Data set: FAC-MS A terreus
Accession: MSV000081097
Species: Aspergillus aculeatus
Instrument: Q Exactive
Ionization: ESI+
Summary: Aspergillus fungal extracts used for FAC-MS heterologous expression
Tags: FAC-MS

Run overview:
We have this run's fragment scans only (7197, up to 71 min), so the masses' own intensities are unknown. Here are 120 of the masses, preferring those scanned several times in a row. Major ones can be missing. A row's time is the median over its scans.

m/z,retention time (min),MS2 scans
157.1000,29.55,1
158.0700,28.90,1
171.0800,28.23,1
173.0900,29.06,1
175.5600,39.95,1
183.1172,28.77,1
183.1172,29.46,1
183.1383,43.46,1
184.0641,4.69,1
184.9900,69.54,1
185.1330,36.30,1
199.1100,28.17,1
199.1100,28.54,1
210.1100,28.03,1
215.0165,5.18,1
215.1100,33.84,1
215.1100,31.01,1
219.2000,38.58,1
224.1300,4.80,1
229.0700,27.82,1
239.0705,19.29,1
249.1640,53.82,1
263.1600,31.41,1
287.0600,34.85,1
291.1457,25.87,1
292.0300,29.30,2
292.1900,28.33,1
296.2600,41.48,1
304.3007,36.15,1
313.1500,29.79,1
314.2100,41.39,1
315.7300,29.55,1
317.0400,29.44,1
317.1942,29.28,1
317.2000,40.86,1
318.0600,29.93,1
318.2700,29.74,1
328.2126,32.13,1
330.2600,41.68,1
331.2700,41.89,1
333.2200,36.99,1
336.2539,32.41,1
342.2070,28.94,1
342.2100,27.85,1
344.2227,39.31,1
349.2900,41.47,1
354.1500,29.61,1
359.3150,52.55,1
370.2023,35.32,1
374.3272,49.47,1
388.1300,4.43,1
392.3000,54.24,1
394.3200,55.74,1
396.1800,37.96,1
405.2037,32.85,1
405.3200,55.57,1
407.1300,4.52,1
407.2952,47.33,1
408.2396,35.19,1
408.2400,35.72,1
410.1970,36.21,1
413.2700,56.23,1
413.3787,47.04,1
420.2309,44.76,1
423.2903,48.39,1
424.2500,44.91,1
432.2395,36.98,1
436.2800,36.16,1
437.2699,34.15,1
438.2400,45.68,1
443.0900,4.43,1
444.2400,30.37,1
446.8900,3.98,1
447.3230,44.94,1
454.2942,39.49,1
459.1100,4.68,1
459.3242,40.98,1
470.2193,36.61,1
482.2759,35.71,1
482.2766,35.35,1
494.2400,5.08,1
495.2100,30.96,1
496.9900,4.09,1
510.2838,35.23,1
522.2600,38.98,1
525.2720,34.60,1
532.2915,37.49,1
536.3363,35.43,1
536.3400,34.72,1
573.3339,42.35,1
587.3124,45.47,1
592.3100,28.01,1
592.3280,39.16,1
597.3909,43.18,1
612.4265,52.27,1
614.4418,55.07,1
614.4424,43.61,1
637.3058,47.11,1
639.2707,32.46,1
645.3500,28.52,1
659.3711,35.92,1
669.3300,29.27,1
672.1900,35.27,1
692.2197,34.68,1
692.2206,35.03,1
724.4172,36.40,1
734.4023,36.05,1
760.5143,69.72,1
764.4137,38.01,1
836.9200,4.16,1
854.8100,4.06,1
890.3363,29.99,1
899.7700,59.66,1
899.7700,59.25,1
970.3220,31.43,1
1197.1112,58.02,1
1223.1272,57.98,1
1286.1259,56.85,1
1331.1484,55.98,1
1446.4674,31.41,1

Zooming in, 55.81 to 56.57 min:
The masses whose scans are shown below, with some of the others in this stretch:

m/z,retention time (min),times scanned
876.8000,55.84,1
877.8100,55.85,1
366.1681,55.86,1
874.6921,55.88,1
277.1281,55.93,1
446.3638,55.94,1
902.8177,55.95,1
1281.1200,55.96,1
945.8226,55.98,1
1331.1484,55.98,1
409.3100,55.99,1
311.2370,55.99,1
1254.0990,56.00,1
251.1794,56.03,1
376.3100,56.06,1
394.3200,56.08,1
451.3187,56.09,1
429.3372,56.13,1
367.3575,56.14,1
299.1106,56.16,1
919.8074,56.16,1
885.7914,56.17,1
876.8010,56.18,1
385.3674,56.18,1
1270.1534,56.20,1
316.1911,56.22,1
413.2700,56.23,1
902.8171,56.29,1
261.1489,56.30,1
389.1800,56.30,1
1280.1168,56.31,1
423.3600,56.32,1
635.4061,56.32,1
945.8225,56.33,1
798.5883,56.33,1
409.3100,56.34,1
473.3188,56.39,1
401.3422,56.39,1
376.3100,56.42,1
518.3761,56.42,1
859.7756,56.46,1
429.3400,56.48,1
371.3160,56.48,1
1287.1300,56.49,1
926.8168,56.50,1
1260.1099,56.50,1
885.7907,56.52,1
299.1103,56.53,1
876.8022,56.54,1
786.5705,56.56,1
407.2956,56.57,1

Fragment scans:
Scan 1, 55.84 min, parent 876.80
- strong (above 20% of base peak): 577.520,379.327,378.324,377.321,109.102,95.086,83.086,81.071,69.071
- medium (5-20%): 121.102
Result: The ion is best explained as C55H106NO6+.
Annotated peaks: 69.071 = C5H9+; 81.071 = C6H9+; 83.086 = C6H11+; 95.086 = C7H11+; 109.102 = C8H13+; 121.102 = C9H13+; 377.321 = C28H41+; 378.324 = C20H44NO5+; 577.520 = C37H69O4+

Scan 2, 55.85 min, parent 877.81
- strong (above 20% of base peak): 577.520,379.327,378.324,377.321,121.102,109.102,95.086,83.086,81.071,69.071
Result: The ion is C55H106NO6+. The selected precursor is its M+1 isotope peak.

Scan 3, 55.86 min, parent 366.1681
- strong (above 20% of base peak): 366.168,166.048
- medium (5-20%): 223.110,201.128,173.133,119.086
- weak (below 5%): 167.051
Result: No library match. No confident formula. Low-mass fragments fit 173.133 C13H17+, 119.086 C9H11+.

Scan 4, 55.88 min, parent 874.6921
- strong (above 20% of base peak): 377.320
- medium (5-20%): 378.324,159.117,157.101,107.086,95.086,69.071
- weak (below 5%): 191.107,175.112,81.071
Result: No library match. No confident formula. Low-mass fragments fit 159.117 C12H15+, 157.101 C12H13+, 107.086 C8H11+, 95.086 C7H11+, 69.071 C5H9+.

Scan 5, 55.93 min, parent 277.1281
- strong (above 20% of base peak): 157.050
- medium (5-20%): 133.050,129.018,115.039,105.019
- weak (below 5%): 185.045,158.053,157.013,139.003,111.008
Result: C12H20O7, seen as [M+H]+. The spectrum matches Triethyl citrate, CCOC(=O)CC(O)(CC(=O)OCC)C(=O)OCC (MSI level 2).
Annotated peaks: 105.019 = C3H5O4+; 115.039 = C5H7O3+; 129.018 = C5H5O4+; 133.050 = C5H9O4+; 157.050 = C7H9O4+

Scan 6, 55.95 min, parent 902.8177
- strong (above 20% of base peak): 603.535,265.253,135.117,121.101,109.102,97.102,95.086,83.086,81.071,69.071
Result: Level 3: TG 54:3 | C57H104O6 | [M+NH4]+. Only the total of carbons and double bonds is known.
Annotated peaks: 69.071 = C5H9+; 81.071 = C6H9+; 83.086 = C6H11+; 95.086 = C7H11+; 97.102 = C7H13+; 109.102 = C8H13+; 121.101 = C9H13+; 265.253 = C18H33O+; 603.535 = C39H71O4+

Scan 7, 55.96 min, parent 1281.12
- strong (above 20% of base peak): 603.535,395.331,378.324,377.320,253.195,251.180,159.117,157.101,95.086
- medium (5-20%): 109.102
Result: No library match. No confident formula. Low-mass fragments fit 159.117 C12H15+, 157.101 C12H13+, 109.102 C8H13+, 95.086 C7H11+.

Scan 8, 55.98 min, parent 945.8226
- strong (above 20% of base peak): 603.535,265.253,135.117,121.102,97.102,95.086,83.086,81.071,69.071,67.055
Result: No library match. No confident formula. Low-mass fragments fit 121.102 C9H13+, 97.102 C7H13+, 95.086 C7H11+, 83.086 C6H11+, 81.071 C6H9+, 69.071 C5H9+, 67.055 C5H7+.

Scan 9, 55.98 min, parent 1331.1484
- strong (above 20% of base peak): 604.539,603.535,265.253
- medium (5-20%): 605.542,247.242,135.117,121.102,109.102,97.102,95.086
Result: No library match. No confident formula. Low-mass fragments fit 121.102 C9H13+, 109.102 C8H13+, 97.102 C7H13+, 95.086 C7H11+.

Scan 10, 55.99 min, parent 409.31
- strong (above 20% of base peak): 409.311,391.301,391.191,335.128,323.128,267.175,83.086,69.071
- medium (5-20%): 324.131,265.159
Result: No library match. No confident formula. Low-mass fragments fit 83.086 C6H11+, 69.071 C5H9+.

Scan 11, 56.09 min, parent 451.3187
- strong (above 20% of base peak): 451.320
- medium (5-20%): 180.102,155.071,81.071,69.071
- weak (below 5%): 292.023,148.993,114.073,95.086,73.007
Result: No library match. No confident formula. Low-mass fragments fit 95.086 C7H11+, 81.071 C6H9+, 69.071 C5H9+.

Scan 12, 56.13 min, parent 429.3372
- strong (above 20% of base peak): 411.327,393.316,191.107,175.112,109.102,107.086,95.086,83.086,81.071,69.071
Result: Ergosterol peroxide, C28H44O3, [M+H]+, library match (level 2). SMILES C1CC(C(C)C=CC(C)C(C)C)C2(C)CCC3C4(C=CC5(CC(O)CCC35C)OO4)C12.
Annotated peaks: 69.071 = C5H9+; 81.071 = C6H9+; 83.086 = C6H11+; 95.086 = C7H11+; 107.086 = C8H11+; 109.102 = C8H13+; 175.112 = C12H15O+; 191.107 = C12H15O2+; 393.316 = C28H41O+ loss of 2 H2O; 411.327 = C28H43O2+ loss of H2O

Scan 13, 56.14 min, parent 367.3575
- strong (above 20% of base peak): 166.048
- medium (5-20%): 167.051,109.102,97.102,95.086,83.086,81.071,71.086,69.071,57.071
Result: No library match. No confident formula. Low-mass fragments fit 109.102 C8H13+, 97.102 C7H13+, 95.086 C7H11+, 83.086 C6H11+, 81.071 C6H9+, 71.086 C5H11+, 69.071 C5H9+, 57.071 C4H9+.

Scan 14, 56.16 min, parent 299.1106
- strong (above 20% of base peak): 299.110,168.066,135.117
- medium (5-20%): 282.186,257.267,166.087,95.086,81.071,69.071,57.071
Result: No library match. No confident formula. Low-mass fragments fit 95.086 C7H11+, 81.071 C6H9+, 69.071 C5H9+, 57.071 C4H9+.

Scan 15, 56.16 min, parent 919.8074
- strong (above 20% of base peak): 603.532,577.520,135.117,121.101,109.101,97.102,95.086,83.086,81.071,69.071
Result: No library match. No confident formula. Low-mass fragments fit 121.101 C9H13+, 109.101 C8H13+, 97.102 C7H13+, 95.086 C7H11+, 83.086 C6H11+, 81.071 C6H9+, 69.071 C5H9+.

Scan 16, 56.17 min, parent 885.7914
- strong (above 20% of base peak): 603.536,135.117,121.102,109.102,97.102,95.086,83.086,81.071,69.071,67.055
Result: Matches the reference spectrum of TG 54:3: C57H104O6, ion [M+H]+.
Annotated peaks: 67.055 = C5H7+; 69.071 = C5H9+; 81.071 = C6H9+; 83.086 = C6H11+; 95.086 = C7H11+; 97.102 = C7H13+; 109.102 = C8H13+; 121.102 = C9H13+; 603.536 = C39H71O4+

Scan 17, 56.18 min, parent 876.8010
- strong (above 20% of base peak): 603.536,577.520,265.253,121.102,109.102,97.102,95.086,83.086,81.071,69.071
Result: The ion is best explained as C55H106NO6+.
Annotated peaks: 69.071 = C5H9+; 81.071 = C6H9+; 83.086 = C6H11+; 95.086 = C7H11+; 97.102 = C7H13+; 109.102 = C8H13+; 121.102 = C9H13+; 265.253 = C18H33O+; 577.520 = C37H69O4+; 603.536 = C39H71O4+

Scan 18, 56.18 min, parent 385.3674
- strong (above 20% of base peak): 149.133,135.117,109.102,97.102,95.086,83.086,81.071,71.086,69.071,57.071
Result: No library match. No confident formula. Low-mass fragments fit 109.102 C8H13+, 97.102 C7H13+, 95.086 C7H11+, 83.086 C6H11+, 81.071 C6H9+, 71.086 C5H11+, 69.071 C5H9+, 57.071 C4H9+.

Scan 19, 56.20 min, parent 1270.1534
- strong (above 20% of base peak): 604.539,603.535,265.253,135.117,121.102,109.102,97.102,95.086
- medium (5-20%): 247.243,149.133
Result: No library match. No confident formula. Low-mass fragments fit 121.102 C9H13+, 109.102 C8H13+, 97.102 C7H13+, 95.086 C7H11+.

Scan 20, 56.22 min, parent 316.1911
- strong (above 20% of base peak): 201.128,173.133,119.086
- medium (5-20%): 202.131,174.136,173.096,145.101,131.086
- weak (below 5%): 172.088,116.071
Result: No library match. No confident formula. Low-mass fragments fit 173.133 C13H17+, 145.101 C11H13+, 131.086 C10H11+, 119.086 C9H11+.

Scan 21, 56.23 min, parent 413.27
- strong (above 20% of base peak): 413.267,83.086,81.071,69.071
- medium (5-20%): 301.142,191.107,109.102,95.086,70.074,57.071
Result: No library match. No confident formula. Low-mass fragments fit 109.102 C8H13+, 95.086 C7H11+, 83.086 C6H11+, 81.071 C6H9+, 69.071 C5H9+, 57.071 C4H9+.

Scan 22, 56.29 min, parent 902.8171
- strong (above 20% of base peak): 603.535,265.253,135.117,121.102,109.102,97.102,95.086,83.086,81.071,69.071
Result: Level 3: TG 54:3 | C57H104O6 | [M+NH4]+.
Annotated peaks: 69.071 = C5H9+; 81.071 = C6H9+; 83.086 = C6H11+; 95.086 = C7H11+; 97.102 = C7H13+; 109.102 = C8H13+; 121.102 = C9H13+; 265.253 = C18H33O+; 603.535 = C39H71O4+

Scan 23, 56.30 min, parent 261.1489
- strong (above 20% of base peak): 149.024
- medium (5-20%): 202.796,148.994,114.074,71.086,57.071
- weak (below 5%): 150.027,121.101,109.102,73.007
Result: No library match. No confident formula. Low-mass fragments fit 71.086 C5H11+, 57.071 C4H9+.

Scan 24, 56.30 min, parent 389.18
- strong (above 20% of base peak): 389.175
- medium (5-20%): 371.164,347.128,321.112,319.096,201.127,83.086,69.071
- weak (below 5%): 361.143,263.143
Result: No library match. No confident formula. Low-mass fragments fit 83.086 C6H11+, 69.071 C5H9+.

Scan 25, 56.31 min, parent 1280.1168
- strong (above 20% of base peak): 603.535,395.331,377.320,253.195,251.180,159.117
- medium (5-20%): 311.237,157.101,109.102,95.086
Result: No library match. No confident formula. Low-mass fragments fit 159.117 C12H15+, 157.101 C12H13+, 109.102 C8H13+, 95.086 C7H11+.

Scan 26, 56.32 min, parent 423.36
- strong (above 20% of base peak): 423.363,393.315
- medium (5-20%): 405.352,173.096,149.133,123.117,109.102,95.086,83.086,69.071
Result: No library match. No confident formula. Low-mass fragments fit 123.117 C9H15+, 109.102 C8H13+, 95.086 C7H11+, 83.086 C6H11+, 69.071 C5H9+.

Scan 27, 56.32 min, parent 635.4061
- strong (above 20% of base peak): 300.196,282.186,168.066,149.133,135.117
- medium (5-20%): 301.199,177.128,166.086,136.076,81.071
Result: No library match. No confident formula. Low-mass fragments fit 81.071 C6H9+.

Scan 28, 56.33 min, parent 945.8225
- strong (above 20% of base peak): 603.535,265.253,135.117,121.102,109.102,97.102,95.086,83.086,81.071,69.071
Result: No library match. No confident formula. Low-mass fragments fit 121.102 C9H13+, 109.102 C8H13+, 97.102 C7H13+, 95.086 C7H11+, 83.086 C6H11+, 81.071 C6H9+, 69.071 C5H9+.

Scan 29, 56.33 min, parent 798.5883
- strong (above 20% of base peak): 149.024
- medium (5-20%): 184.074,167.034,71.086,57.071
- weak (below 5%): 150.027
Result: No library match. No confident formula. Low-mass fragments fit 71.086 C5H11+, 57.071 C4H9+.

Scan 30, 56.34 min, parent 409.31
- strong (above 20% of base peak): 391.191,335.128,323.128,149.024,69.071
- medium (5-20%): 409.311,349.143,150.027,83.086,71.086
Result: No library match. No confident formula. Low-mass fragments fit 83.086 C6H11+, 71.086 C5H11+, 69.071 C5H9+.

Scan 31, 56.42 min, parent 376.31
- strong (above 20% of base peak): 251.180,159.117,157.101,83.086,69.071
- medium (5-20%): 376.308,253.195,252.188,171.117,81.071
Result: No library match. No confident formula. Low-mass fragments fit 171.117 C13H15+, 159.117 C12H15+, 157.101 C12H13+, 83.086 C6H11+, 81.071 C6H9+, 69.071 C5H9+.

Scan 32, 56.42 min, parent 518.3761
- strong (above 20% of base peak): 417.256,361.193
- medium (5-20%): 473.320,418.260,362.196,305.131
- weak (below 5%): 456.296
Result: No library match. No confident formula.

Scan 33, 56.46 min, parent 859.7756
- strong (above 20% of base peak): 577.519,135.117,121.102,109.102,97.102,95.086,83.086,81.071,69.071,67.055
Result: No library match. No confident formula. Low-mass fragments fit 121.102 C9H13+, 109.102 C8H13+, 97.102 C7H13+, 95.086 C7H11+, 83.086 C6H11+, 81.071 C6H9+, 69.071 C5H9+, 67.055 C5H7+.

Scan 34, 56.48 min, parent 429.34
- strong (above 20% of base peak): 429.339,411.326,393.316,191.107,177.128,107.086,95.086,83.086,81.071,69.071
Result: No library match. No confident formula. Low-mass fragments fit 107.086 C8H11+, 95.086 C7H11+, 83.086 C6H11+, 81.071 C6H9+, 69.071 C5H9+.

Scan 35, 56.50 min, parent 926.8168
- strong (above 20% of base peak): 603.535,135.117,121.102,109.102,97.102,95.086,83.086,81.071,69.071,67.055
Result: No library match. No confident formula. Low-mass fragments fit 121.102 C9H13+, 109.102 C8H13+, 97.102 C7H13+, 95.086 C7H11+, 83.086 C6H11+, 81.071 C6H9+, 69.071 C5H9+, 67.055 C5H7+.

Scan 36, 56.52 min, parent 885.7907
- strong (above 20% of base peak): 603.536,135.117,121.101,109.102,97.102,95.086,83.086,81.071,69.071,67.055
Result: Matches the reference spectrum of TG 54:3: C57H104O6, ion [M+H]+.
Annotated peaks: 67.055 = C5H7+; 69.071 = C5H9+; 81.071 = C6H9+; 83.086 = C6H11+; 95.086 = C7H11+; 97.102 = C7H13+; 109.102 = C8H13+; 121.101 = C9H13+; 603.536 = C39H71O4+

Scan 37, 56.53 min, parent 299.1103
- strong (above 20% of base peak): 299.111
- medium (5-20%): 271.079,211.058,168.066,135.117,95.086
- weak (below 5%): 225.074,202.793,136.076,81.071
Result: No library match. No confident formula. Low-mass fragments fit 136.076 C8H10NO+, 95.086 C7H11+, 81.071 C6H9+.

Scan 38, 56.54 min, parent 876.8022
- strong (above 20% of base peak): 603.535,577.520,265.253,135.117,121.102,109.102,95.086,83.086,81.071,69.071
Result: [M+NH4]+ of TG 52:2, C55H102O6 (rule-based lipid annotation). Sum composition; the individual chains are not resolved.
Annotated peaks: 69.071 = C5H9+; 81.071 = C6H9+; 83.086 = C6H11+; 95.086 = C7H11+; 109.102 = C8H13+; 121.102 = C9H13+; 265.253 = C18H33O+; 577.520 = C37H69O4+; 603.535 = C39H71O4+

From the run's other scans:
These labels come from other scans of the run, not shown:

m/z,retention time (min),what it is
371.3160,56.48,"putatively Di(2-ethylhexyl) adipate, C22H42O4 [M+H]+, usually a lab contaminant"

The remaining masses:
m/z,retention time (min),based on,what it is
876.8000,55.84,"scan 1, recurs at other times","C55H106NO6+ (perhaps background, or a peak's tail)"
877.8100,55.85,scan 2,perhaps an isotope peak of C55H106NO6+
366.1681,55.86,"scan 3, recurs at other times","not assigned (perhaps background, or a peak's tail)"
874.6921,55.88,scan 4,not assigned
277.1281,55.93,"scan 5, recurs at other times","putatively Triethyl citrate, C12H20O7 [M+H]+, usually a lab contaminant (perhaps background, or a peak's tail)"
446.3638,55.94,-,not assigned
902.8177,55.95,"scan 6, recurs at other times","TG 54:3, C57H104O6 [M+NH4]+ (perhaps background, or a peak's tail)"
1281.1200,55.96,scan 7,not assigned
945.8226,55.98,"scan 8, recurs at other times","not assigned (perhaps background, or a peak's tail)"
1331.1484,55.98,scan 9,not assigned
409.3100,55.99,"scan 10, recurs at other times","not assigned (perhaps background, or a peak's tail)"
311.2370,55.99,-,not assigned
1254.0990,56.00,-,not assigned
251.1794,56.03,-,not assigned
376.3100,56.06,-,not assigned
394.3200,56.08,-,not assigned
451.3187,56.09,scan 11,not assigned
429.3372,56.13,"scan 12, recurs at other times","putatively Ergosterol peroxide, C28H44O3 [M+H]+ (perhaps background, or a peak's tail)"
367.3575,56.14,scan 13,not assigned
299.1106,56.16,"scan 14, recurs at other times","not assigned (perhaps background, or a peak's tail)"
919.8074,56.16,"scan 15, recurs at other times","not assigned (perhaps background, or a peak's tail)"
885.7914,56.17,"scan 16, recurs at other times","putatively TG 54:3, C57H104O6 [M+H]+ (perhaps background, or a peak's tail)"
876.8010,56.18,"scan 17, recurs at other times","C55H106NO6+ (perhaps background, or a peak's tail)"
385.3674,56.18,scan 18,not assigned
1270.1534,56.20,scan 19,not assigned
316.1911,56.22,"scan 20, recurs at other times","not assigned (perhaps background, or a peak's tail)"
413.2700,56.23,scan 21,not assigned
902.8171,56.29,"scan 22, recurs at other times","TG 54:3, C57H104O6 [M+NH4]+ (perhaps background, or a peak's tail)"
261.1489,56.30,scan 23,not assigned
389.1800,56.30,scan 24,not assigned
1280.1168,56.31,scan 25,not assigned
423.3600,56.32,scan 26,not assigned
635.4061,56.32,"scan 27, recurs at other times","not assigned (perhaps background, or a peak's tail)"
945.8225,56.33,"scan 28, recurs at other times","not assigned (perhaps background, or a peak's tail)"
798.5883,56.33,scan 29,not assigned
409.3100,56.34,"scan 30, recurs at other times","not assigned (perhaps background, or a peak's tail)"
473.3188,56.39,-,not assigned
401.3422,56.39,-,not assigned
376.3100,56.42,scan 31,not assigned
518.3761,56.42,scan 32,not assigned
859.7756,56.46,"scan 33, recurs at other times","not assigned (perhaps background, or a peak's tail)"
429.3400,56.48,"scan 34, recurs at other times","not assigned (perhaps background, or a peak's tail)"
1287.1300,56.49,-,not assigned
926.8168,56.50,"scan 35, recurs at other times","not assigned (perhaps background, or a peak's tail)"
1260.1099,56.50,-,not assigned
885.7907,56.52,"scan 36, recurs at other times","putatively TG 54:3, C57H104O6 [M+H]+ (perhaps background, or a peak's tail)"
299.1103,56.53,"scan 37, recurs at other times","not assigned (perhaps background, or a peak's tail)"
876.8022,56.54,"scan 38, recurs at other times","TG 52:2, C55H102O6 [M+NH4]+ (perhaps background, or a peak's tail)"
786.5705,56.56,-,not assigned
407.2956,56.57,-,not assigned